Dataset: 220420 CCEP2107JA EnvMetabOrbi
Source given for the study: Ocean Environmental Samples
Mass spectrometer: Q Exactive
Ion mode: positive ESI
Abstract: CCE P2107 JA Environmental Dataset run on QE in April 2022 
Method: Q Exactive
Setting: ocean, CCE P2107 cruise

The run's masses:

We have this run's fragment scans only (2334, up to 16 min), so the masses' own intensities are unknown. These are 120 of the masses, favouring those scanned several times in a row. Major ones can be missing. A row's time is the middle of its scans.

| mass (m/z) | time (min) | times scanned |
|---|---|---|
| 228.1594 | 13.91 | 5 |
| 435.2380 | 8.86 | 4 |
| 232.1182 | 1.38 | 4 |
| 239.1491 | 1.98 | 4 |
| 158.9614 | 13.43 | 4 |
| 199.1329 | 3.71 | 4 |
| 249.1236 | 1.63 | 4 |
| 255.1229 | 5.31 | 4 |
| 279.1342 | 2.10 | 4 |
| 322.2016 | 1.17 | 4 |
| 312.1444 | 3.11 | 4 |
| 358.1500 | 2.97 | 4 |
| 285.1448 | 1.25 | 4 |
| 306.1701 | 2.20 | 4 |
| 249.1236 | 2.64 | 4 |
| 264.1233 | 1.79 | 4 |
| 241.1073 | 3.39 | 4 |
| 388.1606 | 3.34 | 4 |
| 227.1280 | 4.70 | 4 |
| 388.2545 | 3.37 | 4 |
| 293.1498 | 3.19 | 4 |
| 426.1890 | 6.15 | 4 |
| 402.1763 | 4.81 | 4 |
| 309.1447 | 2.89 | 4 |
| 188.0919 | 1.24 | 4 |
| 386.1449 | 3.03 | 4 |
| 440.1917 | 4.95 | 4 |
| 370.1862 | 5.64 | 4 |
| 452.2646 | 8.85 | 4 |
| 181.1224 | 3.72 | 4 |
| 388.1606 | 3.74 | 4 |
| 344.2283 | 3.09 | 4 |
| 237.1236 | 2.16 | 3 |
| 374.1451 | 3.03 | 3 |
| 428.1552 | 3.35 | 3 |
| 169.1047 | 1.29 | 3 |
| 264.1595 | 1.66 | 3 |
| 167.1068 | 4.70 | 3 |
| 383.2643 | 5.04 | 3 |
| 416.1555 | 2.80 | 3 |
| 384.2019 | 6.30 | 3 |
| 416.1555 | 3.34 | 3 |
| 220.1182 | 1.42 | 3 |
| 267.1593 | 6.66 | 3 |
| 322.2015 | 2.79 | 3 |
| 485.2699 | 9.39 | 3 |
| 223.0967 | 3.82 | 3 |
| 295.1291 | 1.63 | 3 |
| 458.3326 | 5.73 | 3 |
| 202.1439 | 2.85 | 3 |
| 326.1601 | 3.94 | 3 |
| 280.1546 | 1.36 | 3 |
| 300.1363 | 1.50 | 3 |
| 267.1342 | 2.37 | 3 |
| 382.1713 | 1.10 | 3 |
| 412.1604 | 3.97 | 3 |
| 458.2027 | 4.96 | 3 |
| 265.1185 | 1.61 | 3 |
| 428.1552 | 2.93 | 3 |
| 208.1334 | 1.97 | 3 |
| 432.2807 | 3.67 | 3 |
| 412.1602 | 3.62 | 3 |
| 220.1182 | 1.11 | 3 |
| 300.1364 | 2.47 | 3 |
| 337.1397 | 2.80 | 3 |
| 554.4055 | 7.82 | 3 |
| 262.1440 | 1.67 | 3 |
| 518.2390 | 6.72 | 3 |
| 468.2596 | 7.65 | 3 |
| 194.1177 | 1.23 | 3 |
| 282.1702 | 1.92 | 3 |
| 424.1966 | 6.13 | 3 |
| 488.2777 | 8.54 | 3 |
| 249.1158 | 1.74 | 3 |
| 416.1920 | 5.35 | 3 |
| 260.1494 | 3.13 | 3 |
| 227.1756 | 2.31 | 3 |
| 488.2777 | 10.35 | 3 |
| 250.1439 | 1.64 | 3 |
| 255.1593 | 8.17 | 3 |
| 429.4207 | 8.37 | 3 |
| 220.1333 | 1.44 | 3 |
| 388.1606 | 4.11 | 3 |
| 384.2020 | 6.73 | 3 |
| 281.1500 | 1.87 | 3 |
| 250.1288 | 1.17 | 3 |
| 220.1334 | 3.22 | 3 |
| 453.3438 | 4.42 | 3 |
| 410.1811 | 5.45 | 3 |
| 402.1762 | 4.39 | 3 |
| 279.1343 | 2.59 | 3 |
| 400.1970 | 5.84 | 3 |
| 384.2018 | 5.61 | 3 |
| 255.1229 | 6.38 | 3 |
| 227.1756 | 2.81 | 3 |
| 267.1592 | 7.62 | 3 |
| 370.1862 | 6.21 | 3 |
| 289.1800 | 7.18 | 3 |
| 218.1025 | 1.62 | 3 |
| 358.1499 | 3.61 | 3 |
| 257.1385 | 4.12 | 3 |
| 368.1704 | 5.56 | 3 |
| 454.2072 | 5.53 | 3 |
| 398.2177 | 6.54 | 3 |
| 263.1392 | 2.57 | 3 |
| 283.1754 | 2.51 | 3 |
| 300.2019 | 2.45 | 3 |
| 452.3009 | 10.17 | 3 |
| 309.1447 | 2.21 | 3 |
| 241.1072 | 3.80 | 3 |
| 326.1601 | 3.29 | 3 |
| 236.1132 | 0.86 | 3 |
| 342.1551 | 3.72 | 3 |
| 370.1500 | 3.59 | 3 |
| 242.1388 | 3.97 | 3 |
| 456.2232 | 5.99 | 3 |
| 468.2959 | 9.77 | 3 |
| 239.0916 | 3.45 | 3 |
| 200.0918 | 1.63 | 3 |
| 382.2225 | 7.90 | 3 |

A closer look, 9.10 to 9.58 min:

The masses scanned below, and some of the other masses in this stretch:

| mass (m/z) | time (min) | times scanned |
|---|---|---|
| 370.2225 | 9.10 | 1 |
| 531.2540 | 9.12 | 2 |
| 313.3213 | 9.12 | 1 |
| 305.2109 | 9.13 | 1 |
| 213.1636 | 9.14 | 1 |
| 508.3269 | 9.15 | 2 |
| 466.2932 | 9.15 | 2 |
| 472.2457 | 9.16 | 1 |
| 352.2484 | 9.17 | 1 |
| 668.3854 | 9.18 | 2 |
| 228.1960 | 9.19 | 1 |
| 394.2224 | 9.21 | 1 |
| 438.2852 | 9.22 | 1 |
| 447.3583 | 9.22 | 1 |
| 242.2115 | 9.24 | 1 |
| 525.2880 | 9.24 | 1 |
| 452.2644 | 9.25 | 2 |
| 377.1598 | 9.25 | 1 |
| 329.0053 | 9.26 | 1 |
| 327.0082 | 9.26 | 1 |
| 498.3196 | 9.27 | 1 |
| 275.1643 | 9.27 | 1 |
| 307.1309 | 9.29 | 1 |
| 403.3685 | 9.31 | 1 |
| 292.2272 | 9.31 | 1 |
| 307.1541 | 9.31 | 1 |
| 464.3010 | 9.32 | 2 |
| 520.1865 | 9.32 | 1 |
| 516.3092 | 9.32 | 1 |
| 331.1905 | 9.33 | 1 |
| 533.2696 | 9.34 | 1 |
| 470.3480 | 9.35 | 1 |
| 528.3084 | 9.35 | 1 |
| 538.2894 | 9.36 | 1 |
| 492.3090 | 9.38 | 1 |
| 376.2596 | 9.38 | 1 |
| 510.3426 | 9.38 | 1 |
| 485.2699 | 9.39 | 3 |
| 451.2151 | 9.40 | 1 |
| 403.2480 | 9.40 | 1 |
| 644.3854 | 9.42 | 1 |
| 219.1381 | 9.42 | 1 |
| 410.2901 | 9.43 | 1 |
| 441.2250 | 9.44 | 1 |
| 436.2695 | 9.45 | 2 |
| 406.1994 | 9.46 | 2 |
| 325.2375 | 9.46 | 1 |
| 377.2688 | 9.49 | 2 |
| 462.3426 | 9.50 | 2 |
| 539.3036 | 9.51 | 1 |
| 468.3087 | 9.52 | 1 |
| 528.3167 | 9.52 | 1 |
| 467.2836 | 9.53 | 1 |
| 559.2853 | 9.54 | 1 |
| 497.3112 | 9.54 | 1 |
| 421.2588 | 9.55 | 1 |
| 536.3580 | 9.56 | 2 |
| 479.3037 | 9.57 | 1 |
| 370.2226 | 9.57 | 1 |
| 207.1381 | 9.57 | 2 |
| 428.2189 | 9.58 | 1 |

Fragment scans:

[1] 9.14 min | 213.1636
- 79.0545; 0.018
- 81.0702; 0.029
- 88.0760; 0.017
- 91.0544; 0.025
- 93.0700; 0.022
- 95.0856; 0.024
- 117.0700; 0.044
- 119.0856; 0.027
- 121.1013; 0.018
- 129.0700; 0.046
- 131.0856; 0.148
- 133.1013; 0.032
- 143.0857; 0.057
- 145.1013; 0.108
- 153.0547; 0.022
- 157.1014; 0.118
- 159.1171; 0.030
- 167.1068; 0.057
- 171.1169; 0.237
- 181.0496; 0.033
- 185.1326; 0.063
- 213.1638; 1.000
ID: The ion is C16H21+.
Peak assignments: 79.0545: C6H7+ loss of C10H14; 81.0702: C6H9+ loss of C10H12; 91.0544: C7H7+ loss of C9H14; 93.0700: C7H9+ loss of C9H12; 95.0856: C7H11+ loss of C9H10; 117.0700: C9H9+ loss of C7H12; 119.0856: C9H11+ loss of C7H10; 129.0700: C10H9+ loss of C6H12; 143.0857: C11H11+ loss of C5H10; 157.1014: C12H13+ loss of C4H8; 159.1171: C12H15+ loss of C4H6; 171.1169: C13H15+ loss of C3H6; 185.1326: C14H17+ loss of C2H4; 213.1638: C16H21+ precursor

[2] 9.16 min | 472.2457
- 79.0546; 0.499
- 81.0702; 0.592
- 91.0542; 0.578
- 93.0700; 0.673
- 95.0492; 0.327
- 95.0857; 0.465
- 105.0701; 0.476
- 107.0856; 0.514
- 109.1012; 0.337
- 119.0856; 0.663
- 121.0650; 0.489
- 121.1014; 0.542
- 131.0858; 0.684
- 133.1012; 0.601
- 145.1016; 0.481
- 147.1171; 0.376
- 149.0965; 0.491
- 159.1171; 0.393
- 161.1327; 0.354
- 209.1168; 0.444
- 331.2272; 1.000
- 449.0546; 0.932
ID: Level 3: LPE 18:5 | C23H38NO7P | [M+H]+.
Peak assignments: 79.0546: C6H7+; 81.0702: C6H9+; 91.0542: C7H7+; 93.0700: C7H9+; 95.0492: C6H7O+; 95.0857: C7H11+; 105.0701: C8H9+; 107.0856: C8H11+; 109.1012: C8H13+; 119.0856: C9H11+; 121.0650: C8H9O+; 147.1171: C11H15+; 159.1171: C12H15+; 161.1327: C12H17+; 209.1168: C12H17O3+; 331.2272: C21H31O3+ loss of C2H8NO4P

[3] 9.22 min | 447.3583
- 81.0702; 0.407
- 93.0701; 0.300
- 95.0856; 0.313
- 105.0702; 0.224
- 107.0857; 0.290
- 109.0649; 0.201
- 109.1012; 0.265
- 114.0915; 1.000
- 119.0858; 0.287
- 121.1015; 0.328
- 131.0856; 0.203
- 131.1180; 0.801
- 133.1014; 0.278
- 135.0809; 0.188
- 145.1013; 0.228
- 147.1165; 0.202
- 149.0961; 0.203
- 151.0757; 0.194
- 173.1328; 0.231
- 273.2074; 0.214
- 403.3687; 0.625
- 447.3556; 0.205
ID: C27H47N2O3+; most likely C27H46N2O3 as [M+H]+. No structure assigned.
Peak assignments: 81.0702: C6H9+; 93.0701: C7H9+; 95.0856: C7H11+; 105.0702: C8H9+; 107.0857: C8H11+; 109.0649: C7H9O+; 109.1012: C8H13+; 114.0915: C6H12NO+; 119.0858: C9H11+; 131.1180: C6H15N2O+; 135.0809: C9H11O+; 147.1165: C11H15+; 151.0757: C9H11O2+; 173.1328: C13H17+; 403.3687: C26H47N2O+ loss of CO2; 447.3556: C27H47N2O3+ precursor

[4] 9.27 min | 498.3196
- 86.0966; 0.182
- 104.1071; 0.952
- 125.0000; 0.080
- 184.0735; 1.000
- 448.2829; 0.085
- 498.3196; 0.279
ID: C23H49NO8P+; most likely C23H48NO8P as [M+H]+. No structure assigned. Likely class: Glycerophospholipids.
Peak assignments: 86.0966: C5H12N+; 104.1071: C5H14NO+; 125.0000: C2H6O4P+; 184.0735: C5H15NO4P+; 448.2829: C22H43NO6P+; 498.3196: C23H49NO8P+ precursor

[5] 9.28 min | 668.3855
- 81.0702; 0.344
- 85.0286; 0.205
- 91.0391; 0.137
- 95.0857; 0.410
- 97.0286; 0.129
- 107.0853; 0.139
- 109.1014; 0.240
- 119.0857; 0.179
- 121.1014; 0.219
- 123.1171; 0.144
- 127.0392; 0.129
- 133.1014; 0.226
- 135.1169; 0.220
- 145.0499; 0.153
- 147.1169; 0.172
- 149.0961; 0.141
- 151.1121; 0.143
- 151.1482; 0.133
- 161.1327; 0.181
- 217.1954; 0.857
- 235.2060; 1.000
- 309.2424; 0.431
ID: Best ion formula, uncertain: C31H58NO14+.
Peak assignments: 81.0702: C6H9+; 85.0286: C4H5O2+; 91.0391: C3H7O3+; 95.0857: C7H11+; 97.0286: C5H5O2+; 107.0853: C8H11+; 109.1014: C8H13+; 119.0857: C9H11+; 123.1171: C9H15+; 127.0392: C6H7O3+; 135.1169: C10H15+; 145.0499: C6H9O4+; 147.1169: C11H15+; 151.1121: C10H15O+; 151.1482: C11H19+; 161.1327: C12H17+; 217.1954: C16H25+; 235.2060: C16H27O+; 309.2424: C19H33O3+

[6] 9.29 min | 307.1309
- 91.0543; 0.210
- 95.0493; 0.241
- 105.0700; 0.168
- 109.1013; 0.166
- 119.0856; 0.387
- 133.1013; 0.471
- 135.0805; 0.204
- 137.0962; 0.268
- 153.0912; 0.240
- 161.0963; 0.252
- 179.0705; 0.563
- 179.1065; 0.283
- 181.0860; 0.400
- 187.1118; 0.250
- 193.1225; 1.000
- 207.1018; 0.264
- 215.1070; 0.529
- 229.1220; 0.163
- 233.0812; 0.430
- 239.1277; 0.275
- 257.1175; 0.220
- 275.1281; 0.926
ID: Best ion formula, uncertain: C14H24ClO5+. This ion alone may not settle the call.
Peak assignments: 91.0543: C7H7+; 95.0493: C6H7O+; 105.0700: C8H9+; 109.1013: C8H13+ loss of C6H11ClO5; 119.0856: C9H11+; 135.0805: C9H11O+; 137.0962: C9H13O+ loss of C5H11ClO4; 153.0912: C9H13O2+ loss of C5H11ClO3; 161.0963: C11H13O+; 179.1065: C11H15O2+; 187.1118: C13H15O+; 193.1225: C12H17O2+; 207.1018: C12H15O3+; 239.1277: C13H19O4+

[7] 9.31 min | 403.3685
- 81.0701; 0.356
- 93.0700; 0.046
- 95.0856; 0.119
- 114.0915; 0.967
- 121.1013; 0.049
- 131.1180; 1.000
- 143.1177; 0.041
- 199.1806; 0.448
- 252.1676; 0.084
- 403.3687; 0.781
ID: C26H47N2O+; most likely C26H46N2O as [M+H]+. No structure assigned. Likely class: Prenol lipids.
Structure candidates for C26H46N2O [M+H]+, most likely first: CC(=O)NCCCCN(CC=C(C)C)CC=C(C)CCC=C(C)CCC=C(C)C (in silico) (0.16); not listed (0.84)
Peak assignments: 81.0701: C6H9+; 93.0700: C7H9+; 95.0856: C7H11+; 114.0915: C6H12NO+; 131.1180: C6H15N2O+; 143.1177: C7H15N2O+; 199.1806: C11H23N2O+; 403.3687: C26H47N2O+ precursor

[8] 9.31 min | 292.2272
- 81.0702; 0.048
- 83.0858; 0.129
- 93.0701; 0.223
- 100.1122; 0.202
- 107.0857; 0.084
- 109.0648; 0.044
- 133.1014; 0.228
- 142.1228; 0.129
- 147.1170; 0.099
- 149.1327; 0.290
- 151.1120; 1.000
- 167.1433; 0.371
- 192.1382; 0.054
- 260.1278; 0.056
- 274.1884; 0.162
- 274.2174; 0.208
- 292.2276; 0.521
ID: Tentatively N-cyclohexyl-2-(3-hydroxy-1-adamantyl)acetamide, O=C(CC12CC3CC(CC(O)(C3)C1)C2)NC1CCCCC1 or a related isomer (C18H29NO2, [M+H]+).
Structure candidates for C18H29NO2 [M+H]+, most likely first: N-cyclohexyl-2-(3-hydroxy-1-adamantyl)acetamide, O=C(CC12CC3CC(CC(O)(C3)C1)C2)NC1CCCCC1 (0.16); not listed (0.84)
Peak assignments: 81.0702: C6H9+; 83.0858: C6H11+; 93.0701: C7H9+ loss of C11H21NO2; 100.1122: C6H14N+ loss of C12H16O2; 107.0857: C8H11+ loss of C10H19NO2; 109.0648: C7H9O+ loss of C11H21NO; 142.1228: C8H16NO+ loss of C10H14O; 147.1170: C11H15+ loss of C7H15NO2; 149.1327: C11H17+ loss of C7H13NO2; 151.1120: C10H15O+ loss of C8H15NO; 167.1433: C11H19O+ loss of C7H11NO; 192.1382: C12H18NO+ loss of C6H12O; 274.2174: C18H28NO+ loss of H2O; 292.2276: C18H30NO2+ precursor

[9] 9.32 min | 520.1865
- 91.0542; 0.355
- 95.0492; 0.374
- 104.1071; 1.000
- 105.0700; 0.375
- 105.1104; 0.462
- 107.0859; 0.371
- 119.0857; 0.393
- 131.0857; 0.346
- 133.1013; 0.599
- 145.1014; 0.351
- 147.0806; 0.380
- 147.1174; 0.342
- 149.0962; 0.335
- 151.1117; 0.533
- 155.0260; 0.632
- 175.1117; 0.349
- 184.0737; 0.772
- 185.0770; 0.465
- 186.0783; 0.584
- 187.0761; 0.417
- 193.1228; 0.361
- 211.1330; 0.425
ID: Small ions: 151.1117 C10H15O+, 147.1174 C11H15+, 119.0857 C9H11+, 107.0859 C8H11+, 105.0700 C8H9+, 104.1071 C5H14NO+, 95.0492 C6H7O+, 91.0542 C7H7+. Commonly read as 104.1071 (choline), 91.0542 (benzyl or tropylium), though other structures fit.

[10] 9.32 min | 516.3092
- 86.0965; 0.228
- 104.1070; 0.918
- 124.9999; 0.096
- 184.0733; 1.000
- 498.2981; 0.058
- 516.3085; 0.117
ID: Level 3: LPC 18:4 | C26H46NO7P | [M+H]+. Double-bond position and branching are not determined.
Peak assignments: 86.0965: C5H12N+; 104.1070: C5H14NO+; 124.9999: C2H6O4P+; 184.0733: C5H15NO4P+; 498.2981: C26H45NO6P+ loss of H2O; 516.3085: C26H47NO7P+ precursor

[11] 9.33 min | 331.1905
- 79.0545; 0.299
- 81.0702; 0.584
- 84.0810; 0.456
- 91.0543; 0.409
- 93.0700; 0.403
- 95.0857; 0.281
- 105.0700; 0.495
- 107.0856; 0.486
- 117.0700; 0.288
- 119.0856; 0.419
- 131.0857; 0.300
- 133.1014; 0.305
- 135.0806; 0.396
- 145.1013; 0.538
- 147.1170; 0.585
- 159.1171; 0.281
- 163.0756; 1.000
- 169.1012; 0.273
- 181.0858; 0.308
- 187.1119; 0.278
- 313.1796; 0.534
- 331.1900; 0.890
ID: Neutral losses: H2O to 313.1796. Small ions: 169.1012 C13H13+, 159.1171 C12H15+, 147.1170 C11H15+, 135.0806 C9H11O+, 119.0856 C9H11+, 117.0700 C9H9+, 107.0856 C8H11+, 105.0700 C8H9+, 95.0857 C7H11+, 93.0700 C7H9+, 91.0543 C7H7+, 84.0810 C5H10N+, 81.0702 C6H9+, 79.0545 C6H7+. Commonly read as 91.0543 (benzyl or tropylium), 84.0810 (lysine or pipecolate immonium), though other structures fit.

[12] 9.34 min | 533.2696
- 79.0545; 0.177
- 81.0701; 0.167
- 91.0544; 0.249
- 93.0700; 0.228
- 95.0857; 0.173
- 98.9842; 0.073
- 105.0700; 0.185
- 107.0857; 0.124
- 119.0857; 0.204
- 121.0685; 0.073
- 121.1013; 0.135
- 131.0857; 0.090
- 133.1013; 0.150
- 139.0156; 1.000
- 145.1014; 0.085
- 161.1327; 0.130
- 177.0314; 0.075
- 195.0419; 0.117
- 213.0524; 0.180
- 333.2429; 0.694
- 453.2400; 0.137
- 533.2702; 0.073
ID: Small ions: 161.1327 C12H17+, 119.0857 C9H11+, 107.0857 C8H11+, 105.0700 C8H9+, 95.0857 C7H11+, 93.0700 C7H9+, 91.0544 C7H7+, 81.0701 C6H9+, 79.0545 C6H7+. Commonly read as 91.0544 (benzyl or tropylium), though other structures fit. Formula candidates: C26H46O7PS+, score 0.10.

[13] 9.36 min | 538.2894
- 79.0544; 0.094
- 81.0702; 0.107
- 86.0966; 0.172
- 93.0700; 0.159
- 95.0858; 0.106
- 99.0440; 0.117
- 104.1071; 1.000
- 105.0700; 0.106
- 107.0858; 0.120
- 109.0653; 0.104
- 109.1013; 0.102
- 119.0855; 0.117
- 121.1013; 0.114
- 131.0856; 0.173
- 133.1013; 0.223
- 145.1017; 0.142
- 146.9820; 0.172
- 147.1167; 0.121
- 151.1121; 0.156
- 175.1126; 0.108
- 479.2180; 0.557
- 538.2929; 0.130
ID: Comes out with scan 10, and the two masses fit one molecule, C26H46NO7P, as [M+H]+ there and [M+Na]+ here. So this ion is probably C26H46NNaO7P+.
Peak assignments: 79.0544: C6H7+; 81.0702: C6H9+; 86.0966: C5H12N+; 93.0700: C7H9+; 95.0858: C7H11+; 99.0440: C5H7O2+; 104.1071: C5H14NO+; 105.0700: C8H9+; 107.0858: C8H11+; 109.0653: C7H9O+; 109.1013: C8H13+; 119.0855: C9H11+; 146.9820: C2H5NaO4P+; 147.1167: C11H15+; 151.1121: C10H15O+; 175.1126: C12H15O+; 479.2180: C23H37NaO7P+ loss of C3H9N; 538.2929: C26H46NNaO7P+ precursor

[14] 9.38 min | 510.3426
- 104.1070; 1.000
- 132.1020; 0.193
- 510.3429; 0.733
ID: Likely LDGCC 18:4, CCC=CCC=CCC=CCC=CCCCCC(=O)OCC(O)COC(OCC[N+](C)(C)C)C(=O)[O-] or a close isomer (C28H47NO7, [M+H]+).
Peak assignments: 104.1070: C5H14NO+; 132.1020: C6H14NO2+; 510.3429: C28H48NO7+ precursor

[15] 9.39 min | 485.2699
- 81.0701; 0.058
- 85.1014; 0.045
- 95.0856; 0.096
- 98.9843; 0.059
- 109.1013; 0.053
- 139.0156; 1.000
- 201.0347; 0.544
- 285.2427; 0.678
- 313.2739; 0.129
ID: Small ions: 109.1013 C8H13+, 95.0856 C7H11+, 81.0701 C6H9+.

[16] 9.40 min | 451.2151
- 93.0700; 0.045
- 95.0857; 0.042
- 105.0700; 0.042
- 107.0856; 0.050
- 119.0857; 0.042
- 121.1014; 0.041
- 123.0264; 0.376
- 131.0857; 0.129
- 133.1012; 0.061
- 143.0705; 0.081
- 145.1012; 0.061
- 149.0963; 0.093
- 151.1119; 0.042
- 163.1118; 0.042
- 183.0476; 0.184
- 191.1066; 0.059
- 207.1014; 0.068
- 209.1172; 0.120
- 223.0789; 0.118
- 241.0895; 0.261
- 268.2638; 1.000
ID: Best ion formula, uncertain: C24H35O6S+.
Peak assignments: 93.0700: C7H9+; 95.0857: C7H11+; 105.0700: C8H9+; 107.0856: C8H11+; 119.0857: C9H11+; 123.0264: C7H7S+; 143.0705: C7H11O3+; 151.1119: C10H15O+; 163.1118: C11H15O+; 183.0476: C9H11O2S+; 191.1066: C12H15O2+; 207.1014: C12H15O3+; 209.1172: C12H17O3+; 223.0789: C12H15O2S+; 241.0895: C12H17O3S+

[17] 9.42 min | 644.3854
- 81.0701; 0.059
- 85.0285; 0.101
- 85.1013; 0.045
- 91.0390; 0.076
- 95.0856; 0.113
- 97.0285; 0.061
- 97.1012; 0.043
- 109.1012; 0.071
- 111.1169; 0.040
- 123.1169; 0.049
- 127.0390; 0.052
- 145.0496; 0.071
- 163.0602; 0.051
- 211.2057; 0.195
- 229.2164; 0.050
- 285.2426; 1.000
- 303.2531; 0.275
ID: Best ion formula, uncertain: C29H58NO14+.
Peak assignments: 81.0701: C6H9+; 85.0285: C4H5O2+; 85.1013: C6H13+; 91.0390: C3H7O3+; 95.0856: C7H11+; 97.0285: C5H5O2+; 97.1012: C7H13+; 109.1012: C8H13+; 111.1169: C8H15+; 123.1169: C9H15+; 127.0390: C6H7O3+; 145.0496: C6H9O4+; 163.0602: C6H11O5+; 211.2057: C14H27O+; 229.2164: C14H29O2+; 285.2426: C17H33O3+; 303.2531: C17H35O4+

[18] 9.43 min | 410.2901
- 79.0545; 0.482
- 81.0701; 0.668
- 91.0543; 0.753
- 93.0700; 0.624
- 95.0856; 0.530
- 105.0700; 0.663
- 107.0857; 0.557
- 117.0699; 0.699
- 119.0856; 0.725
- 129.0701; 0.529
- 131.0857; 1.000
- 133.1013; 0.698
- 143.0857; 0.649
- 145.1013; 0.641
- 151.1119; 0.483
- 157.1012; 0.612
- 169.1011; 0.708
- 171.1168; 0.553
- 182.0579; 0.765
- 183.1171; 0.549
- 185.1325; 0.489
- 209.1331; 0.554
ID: C23H40NO5+; most likely C23H36O5 as [M+NH4]+. No structure assigned.
Peak assignments: 79.0545: C6H7+; 81.0701: C6H9+; 91.0543: C7H7+; 93.0700: C7H9+; 95.0856: C7H11+; 105.0700: C8H9+; 107.0857: C8H11+; 117.0699: C9H9+; 119.0856: C9H11+; 129.0701: C10H9+; 143.0857: C11H11+; 151.1119: C10H15O+; 157.1012: C12H13+; 169.1011: C13H13+; 171.1168: C13H15+; 182.0579: C9H10O4+•; 183.1171: C14H15+; 185.1325: C14H17+; 209.1331: C16H17+

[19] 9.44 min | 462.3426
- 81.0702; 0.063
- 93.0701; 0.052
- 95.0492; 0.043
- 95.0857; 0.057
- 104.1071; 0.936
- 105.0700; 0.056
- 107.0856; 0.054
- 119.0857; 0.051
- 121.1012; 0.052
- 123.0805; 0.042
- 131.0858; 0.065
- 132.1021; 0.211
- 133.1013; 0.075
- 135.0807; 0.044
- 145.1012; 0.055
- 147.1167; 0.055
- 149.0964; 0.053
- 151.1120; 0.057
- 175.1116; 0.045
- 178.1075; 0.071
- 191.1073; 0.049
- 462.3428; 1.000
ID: Tentatively LDGCC 14:0, CCCCCCCCCCCCCC(=O)OCC(O)COC(OCC[N+](C)(C)C)C(=O)[O-] or a related isomer (C24H47NO7, [M+H]+).
Structure candidates for C24H47NO7 [M+H]+, most likely first: LDGCC 14:0, CCCCCCCCCCCCCC(=O)OCC(O)COC(OCC[N+](C)(C)C)C(=O)[O-] (0.43); not listed (0.57)
Peak assignments: 81.0702: C6H9+; 93.0701: C7H9+; 95.0492: C6H7O+; 95.0857: C7H11+; 104.1071: C5H14NO+; 105.0700: C8H9+; 107.0856: C8H11+; 119.0857: C9H11+; 123.0805: C8H11O+; 132.1021: C6H14NO2+; 135.0807: C9H11O+; 147.1167: C11H15+; 151.1120: C10H15O+; 175.1116: C12H15O+; 178.1075: C7H16NO4+; 191.1073: C12H15O2+; 462.3428: C24H48NO7+ precursor

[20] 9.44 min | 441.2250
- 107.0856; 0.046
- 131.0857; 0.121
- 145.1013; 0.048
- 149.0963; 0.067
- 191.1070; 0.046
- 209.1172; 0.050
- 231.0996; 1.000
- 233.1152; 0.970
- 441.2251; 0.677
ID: C24H34NaO6+; most likely C24H34O6 as [M+Na]+. No structure assigned.
Peak assignments: 107.0856: C8H11+; 191.1070: C12H15O2+; 209.1172: C12H17O3+; 231.0996: C12H16NaO3+; 233.1152: C12H18NaO3+; 441.2251: C24H34NaO6+ precursor

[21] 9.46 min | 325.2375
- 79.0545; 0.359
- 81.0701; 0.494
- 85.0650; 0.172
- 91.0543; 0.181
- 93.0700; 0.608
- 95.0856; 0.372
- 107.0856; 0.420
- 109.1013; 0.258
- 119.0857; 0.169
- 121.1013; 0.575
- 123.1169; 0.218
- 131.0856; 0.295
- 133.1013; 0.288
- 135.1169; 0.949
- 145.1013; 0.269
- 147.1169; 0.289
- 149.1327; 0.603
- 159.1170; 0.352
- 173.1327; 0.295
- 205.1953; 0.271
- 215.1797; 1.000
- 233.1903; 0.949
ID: Probably MG 16:3, C19H32O4, as [M+H]+.
Peak assignments: 79.0545: C6H7+; 81.0701: C6H9+; 85.0650: C5H9O+; 91.0543: C7H7+; 93.0700: C7H9+; 95.0856: C7H11+; 107.0856: C8H11+; 109.1013: C8H13+; 119.0857: C9H11+; 123.1169: C9H15+; 135.1169: C10H15+ loss of C9H18O4; 147.1169: C11H15+ loss of C8H18O4; 149.1327: C11H17+ loss of C8H16O4; 159.1170: C12H15+; 173.1327: C13H17+; 205.1953: C15H25+ loss of C4H8O4; 215.1797: C16H23+; 233.1903: C16H25O+ loss of C3H8O3

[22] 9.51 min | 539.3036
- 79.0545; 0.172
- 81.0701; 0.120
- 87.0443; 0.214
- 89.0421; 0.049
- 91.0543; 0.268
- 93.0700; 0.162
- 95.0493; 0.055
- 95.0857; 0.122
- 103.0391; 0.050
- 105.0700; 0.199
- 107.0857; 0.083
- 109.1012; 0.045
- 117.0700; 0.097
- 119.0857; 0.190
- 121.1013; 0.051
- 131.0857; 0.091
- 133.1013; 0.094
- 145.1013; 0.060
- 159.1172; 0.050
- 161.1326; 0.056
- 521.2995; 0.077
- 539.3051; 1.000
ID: Small ions: 161.1326 C12H17+, 159.1172 C12H15+, 119.0857 C9H11+, 117.0700 C9H9+, 109.1012 C8H13+, 107.0857 C8H11+, 105.0700 C8H9+, 103.0391 C4H7O3+, 95.0857 C7H11+, 95.0493 C6H7O+, 93.0700 C7H9+, 91.0543 C7H7+, 87.0443 C4H7O2+, 81.0701 C6H9+, 79.0545 C6H7+. Commonly read as 91.0543 (benzyl or tropylium), though other structures fit.

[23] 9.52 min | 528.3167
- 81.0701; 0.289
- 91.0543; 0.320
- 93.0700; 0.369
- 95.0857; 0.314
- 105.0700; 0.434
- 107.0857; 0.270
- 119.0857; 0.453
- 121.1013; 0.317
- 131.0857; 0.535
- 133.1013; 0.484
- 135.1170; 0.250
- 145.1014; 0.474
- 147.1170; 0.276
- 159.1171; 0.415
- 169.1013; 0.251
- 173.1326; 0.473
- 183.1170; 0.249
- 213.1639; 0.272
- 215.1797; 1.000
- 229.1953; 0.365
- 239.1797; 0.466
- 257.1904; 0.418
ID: Best ion formula, uncertain: C27H46NO9+.
Peak assignments: 81.0701: C6H9+; 91.0543: C7H7+; 93.0700: C7H9+; 95.0857: C7H11+; 105.0700: C8H9+; 107.0857: C8H11+; 119.0857: C9H11+; 135.1170: C10H15+; 147.1170: C11H15+; 159.1171: C12H15+; 169.1013: C13H13+; 173.1326: C13H17+; 183.1170: C14H15+; 213.1639: C16H21+; 215.1797: C16H23+; 229.1953: C17H25+; 239.1797: C18H23+; 257.1904: C18H25O+

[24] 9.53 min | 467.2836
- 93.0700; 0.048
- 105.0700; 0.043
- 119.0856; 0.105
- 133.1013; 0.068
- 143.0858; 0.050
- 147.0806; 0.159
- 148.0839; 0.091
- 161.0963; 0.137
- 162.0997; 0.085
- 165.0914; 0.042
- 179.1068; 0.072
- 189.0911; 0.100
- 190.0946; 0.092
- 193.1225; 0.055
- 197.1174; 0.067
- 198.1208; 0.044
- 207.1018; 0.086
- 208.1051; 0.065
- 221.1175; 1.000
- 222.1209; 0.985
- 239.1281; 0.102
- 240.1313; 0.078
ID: Best ion formula, uncertain: C25H40NO7+. What was isolated is the M+1 isotope of that ion.

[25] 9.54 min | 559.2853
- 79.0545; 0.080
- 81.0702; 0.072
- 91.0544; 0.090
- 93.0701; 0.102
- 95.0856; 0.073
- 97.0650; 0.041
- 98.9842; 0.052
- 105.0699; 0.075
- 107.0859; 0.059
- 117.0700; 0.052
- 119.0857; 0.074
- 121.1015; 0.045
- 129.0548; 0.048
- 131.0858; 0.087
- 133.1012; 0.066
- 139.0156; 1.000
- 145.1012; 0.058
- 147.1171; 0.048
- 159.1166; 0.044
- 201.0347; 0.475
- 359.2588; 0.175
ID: Best ion formula, uncertain: C28H48O7PS+.
Peak assignments: 79.0545: C6H7+; 81.0702: C6H9+; 91.0544: C7H7+; 93.0701: C7H9+; 95.0856: C7H11+; 97.0650: C6H9O+; 98.9842: H4O4P+; 105.0699: C8H9+; 107.0859: C8H11+; 117.0700: C9H9+; 119.0857: C9H11+; 129.0548: C6H9O3+; 139.0156: C3H8O4P+; 147.1171: C11H15+; 159.1166: C12H15+; 359.2588: C23H35O3+

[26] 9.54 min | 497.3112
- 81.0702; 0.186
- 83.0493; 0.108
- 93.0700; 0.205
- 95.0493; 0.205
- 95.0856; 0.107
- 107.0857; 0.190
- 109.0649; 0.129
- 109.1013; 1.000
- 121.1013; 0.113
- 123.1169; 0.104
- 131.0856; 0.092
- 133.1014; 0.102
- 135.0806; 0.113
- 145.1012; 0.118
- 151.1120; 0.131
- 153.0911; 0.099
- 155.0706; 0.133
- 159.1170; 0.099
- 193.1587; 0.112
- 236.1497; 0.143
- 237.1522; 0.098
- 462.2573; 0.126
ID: C27H45O8+; most likely C27H44O8 as [M+H]+. No structure assigned.
Peak assignments: 81.0702: C6H9+; 83.0493: C5H7O+; 93.0700: C7H9+; 95.0493: C6H7O+; 95.0856: C7H11+; 107.0857: C8H11+; 109.0649: C7H9O+; 109.1013: C8H13+; 123.1169: C9H15+; 135.0806: C9H11O+; 151.1120: C10H15O+; 153.0911: C9H13O2+; 155.0706: C8H11O3+; 159.1170: C12H15+; 193.1587: C13H21O+

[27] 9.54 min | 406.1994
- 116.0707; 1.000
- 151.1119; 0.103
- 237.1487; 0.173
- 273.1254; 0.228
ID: Small ions: 151.1119 C10H15O+, 116.0707 C5H10NO2+. Formula candidates: C18H33NO7P+, score 0.32.

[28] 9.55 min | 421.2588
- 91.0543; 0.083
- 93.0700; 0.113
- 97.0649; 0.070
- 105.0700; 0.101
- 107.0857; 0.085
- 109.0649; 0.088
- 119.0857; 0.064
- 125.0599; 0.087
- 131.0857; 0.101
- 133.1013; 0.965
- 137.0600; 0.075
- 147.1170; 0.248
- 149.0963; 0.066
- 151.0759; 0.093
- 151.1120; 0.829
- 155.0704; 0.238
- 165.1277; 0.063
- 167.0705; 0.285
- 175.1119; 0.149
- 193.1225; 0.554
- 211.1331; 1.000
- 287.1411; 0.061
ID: The ion is C24H37O6+.
Peak assignments: 91.0543: C7H7+; 93.0700: C7H9+; 97.0649: C6H9O+; 105.0700: C8H9+; 107.0857: C8H11+; 109.0649: C7H9O+; 119.0857: C9H11+; 125.0599: C7H9O2+; 137.0600: C8H9O2+; 147.1170: C11H15+; 151.0759: C9H11O2+; 151.1120: C10H15O+; 155.0704: C8H11O3+; 165.1277: C11H17O+; 167.0705: C9H11O3+; 175.1119: C12H15O+; 193.1225: C12H17O2+; 211.1331: C12H19O3+

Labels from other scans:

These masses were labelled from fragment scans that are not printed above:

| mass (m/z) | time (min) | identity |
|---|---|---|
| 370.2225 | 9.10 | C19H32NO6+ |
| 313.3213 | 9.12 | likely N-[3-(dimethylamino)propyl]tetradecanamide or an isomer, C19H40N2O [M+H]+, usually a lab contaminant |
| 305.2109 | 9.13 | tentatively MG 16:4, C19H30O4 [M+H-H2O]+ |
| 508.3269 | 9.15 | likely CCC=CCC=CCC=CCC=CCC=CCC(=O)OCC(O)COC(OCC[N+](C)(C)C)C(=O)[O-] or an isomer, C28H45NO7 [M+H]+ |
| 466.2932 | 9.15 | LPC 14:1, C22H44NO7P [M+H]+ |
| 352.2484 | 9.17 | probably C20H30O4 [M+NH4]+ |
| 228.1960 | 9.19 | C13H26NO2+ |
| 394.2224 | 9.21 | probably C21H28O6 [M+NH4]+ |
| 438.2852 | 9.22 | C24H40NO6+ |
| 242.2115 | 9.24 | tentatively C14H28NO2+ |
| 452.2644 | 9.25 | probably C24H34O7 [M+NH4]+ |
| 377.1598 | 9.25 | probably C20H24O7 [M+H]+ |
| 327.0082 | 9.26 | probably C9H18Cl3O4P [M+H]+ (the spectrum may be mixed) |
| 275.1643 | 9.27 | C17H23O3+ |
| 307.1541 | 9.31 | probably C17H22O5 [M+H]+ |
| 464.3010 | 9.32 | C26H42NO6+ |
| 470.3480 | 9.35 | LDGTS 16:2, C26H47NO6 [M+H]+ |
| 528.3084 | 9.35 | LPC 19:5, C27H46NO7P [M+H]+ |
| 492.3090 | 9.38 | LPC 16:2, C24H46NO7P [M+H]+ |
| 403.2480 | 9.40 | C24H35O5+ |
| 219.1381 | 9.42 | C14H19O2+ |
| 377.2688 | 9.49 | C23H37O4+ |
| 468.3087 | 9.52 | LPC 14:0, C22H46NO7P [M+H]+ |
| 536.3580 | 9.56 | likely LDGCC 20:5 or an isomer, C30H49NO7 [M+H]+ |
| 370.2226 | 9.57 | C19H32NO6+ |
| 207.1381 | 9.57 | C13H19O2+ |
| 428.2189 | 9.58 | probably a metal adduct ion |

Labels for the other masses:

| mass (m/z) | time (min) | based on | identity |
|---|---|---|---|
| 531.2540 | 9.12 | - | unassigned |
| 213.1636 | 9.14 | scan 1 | C16H21+ |
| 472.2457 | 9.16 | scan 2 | LPE 18:5, C23H38NO7P [M+H]+ |
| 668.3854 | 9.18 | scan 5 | tentatively C31H58NO14+ |
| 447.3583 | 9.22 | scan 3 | probably C27H46N2O3 [M+H]+ |
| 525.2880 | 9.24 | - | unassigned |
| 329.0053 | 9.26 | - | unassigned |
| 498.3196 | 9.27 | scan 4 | probably C23H48NO8P [M+H]+ |
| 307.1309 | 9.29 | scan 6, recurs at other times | tentatively C14H24ClO5+ (perhaps background, or a peak's tail) |
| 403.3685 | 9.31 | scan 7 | probably C26H46N2O [M+H]+ |
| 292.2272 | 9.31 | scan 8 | tentatively N-cyclohexyl-2-(3-hydroxy-1-adamantyl)acetamide or an isomer, C18H29NO2 [M+H]+ |
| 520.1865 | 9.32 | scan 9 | unassigned |
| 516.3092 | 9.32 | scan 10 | LPC 18:4, C26H46NO7P [M+H]+ |
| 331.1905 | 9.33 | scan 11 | unassigned |
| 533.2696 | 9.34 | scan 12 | unassigned |
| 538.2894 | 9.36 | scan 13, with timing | probably [M+Na]+ of the molecule that gives 516.3092 (LPC 18:4) |
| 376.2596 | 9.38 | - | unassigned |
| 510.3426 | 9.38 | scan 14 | likely LDGCC 18:4 or an isomer, C28H47NO7 [M+H]+ |
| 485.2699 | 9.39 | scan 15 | unassigned |
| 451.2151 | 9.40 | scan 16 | tentatively C24H35O6S+ |
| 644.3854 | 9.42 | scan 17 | tentatively C29H58NO14+ |
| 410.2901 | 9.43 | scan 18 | probably C23H36O5 [M+NH4]+ |
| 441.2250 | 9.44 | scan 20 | probably C24H34O6 [M+Na]+ |
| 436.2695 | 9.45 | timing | probably [M+NH4]+ of the molecule that gives 441.2250 (C24H34O6) |
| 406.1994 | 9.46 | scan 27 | unassigned |
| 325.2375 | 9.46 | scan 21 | likely MG 16:3, C19H32O4 [M+H]+ |
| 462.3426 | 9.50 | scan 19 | tentatively LDGCC 14:0 or an isomer, C24H47NO7 [M+H]+ |
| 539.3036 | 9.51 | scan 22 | unassigned |
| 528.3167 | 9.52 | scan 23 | tentatively C27H46NO9+ |
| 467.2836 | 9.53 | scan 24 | perhaps an isotope peak of C25H40NO7+ |
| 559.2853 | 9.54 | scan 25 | tentatively C28H48O7PS+ |
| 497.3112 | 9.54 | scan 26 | probably C27H44O8 [M+H]+ |
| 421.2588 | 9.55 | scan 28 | C24H37O6+ |
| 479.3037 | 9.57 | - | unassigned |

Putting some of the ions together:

- At 9.32 min, 2 masses probably come from one molecule, LPC 18:4 (C26H46NO7P): 516.3092 [M+H]+ and 538.2894 [M+Na]+.
- At 9.44 min, 2 masses probably come from one molecule, C24H34O6: 441.2250 [M+Na]+ and 436.2695 [M+NH4]+.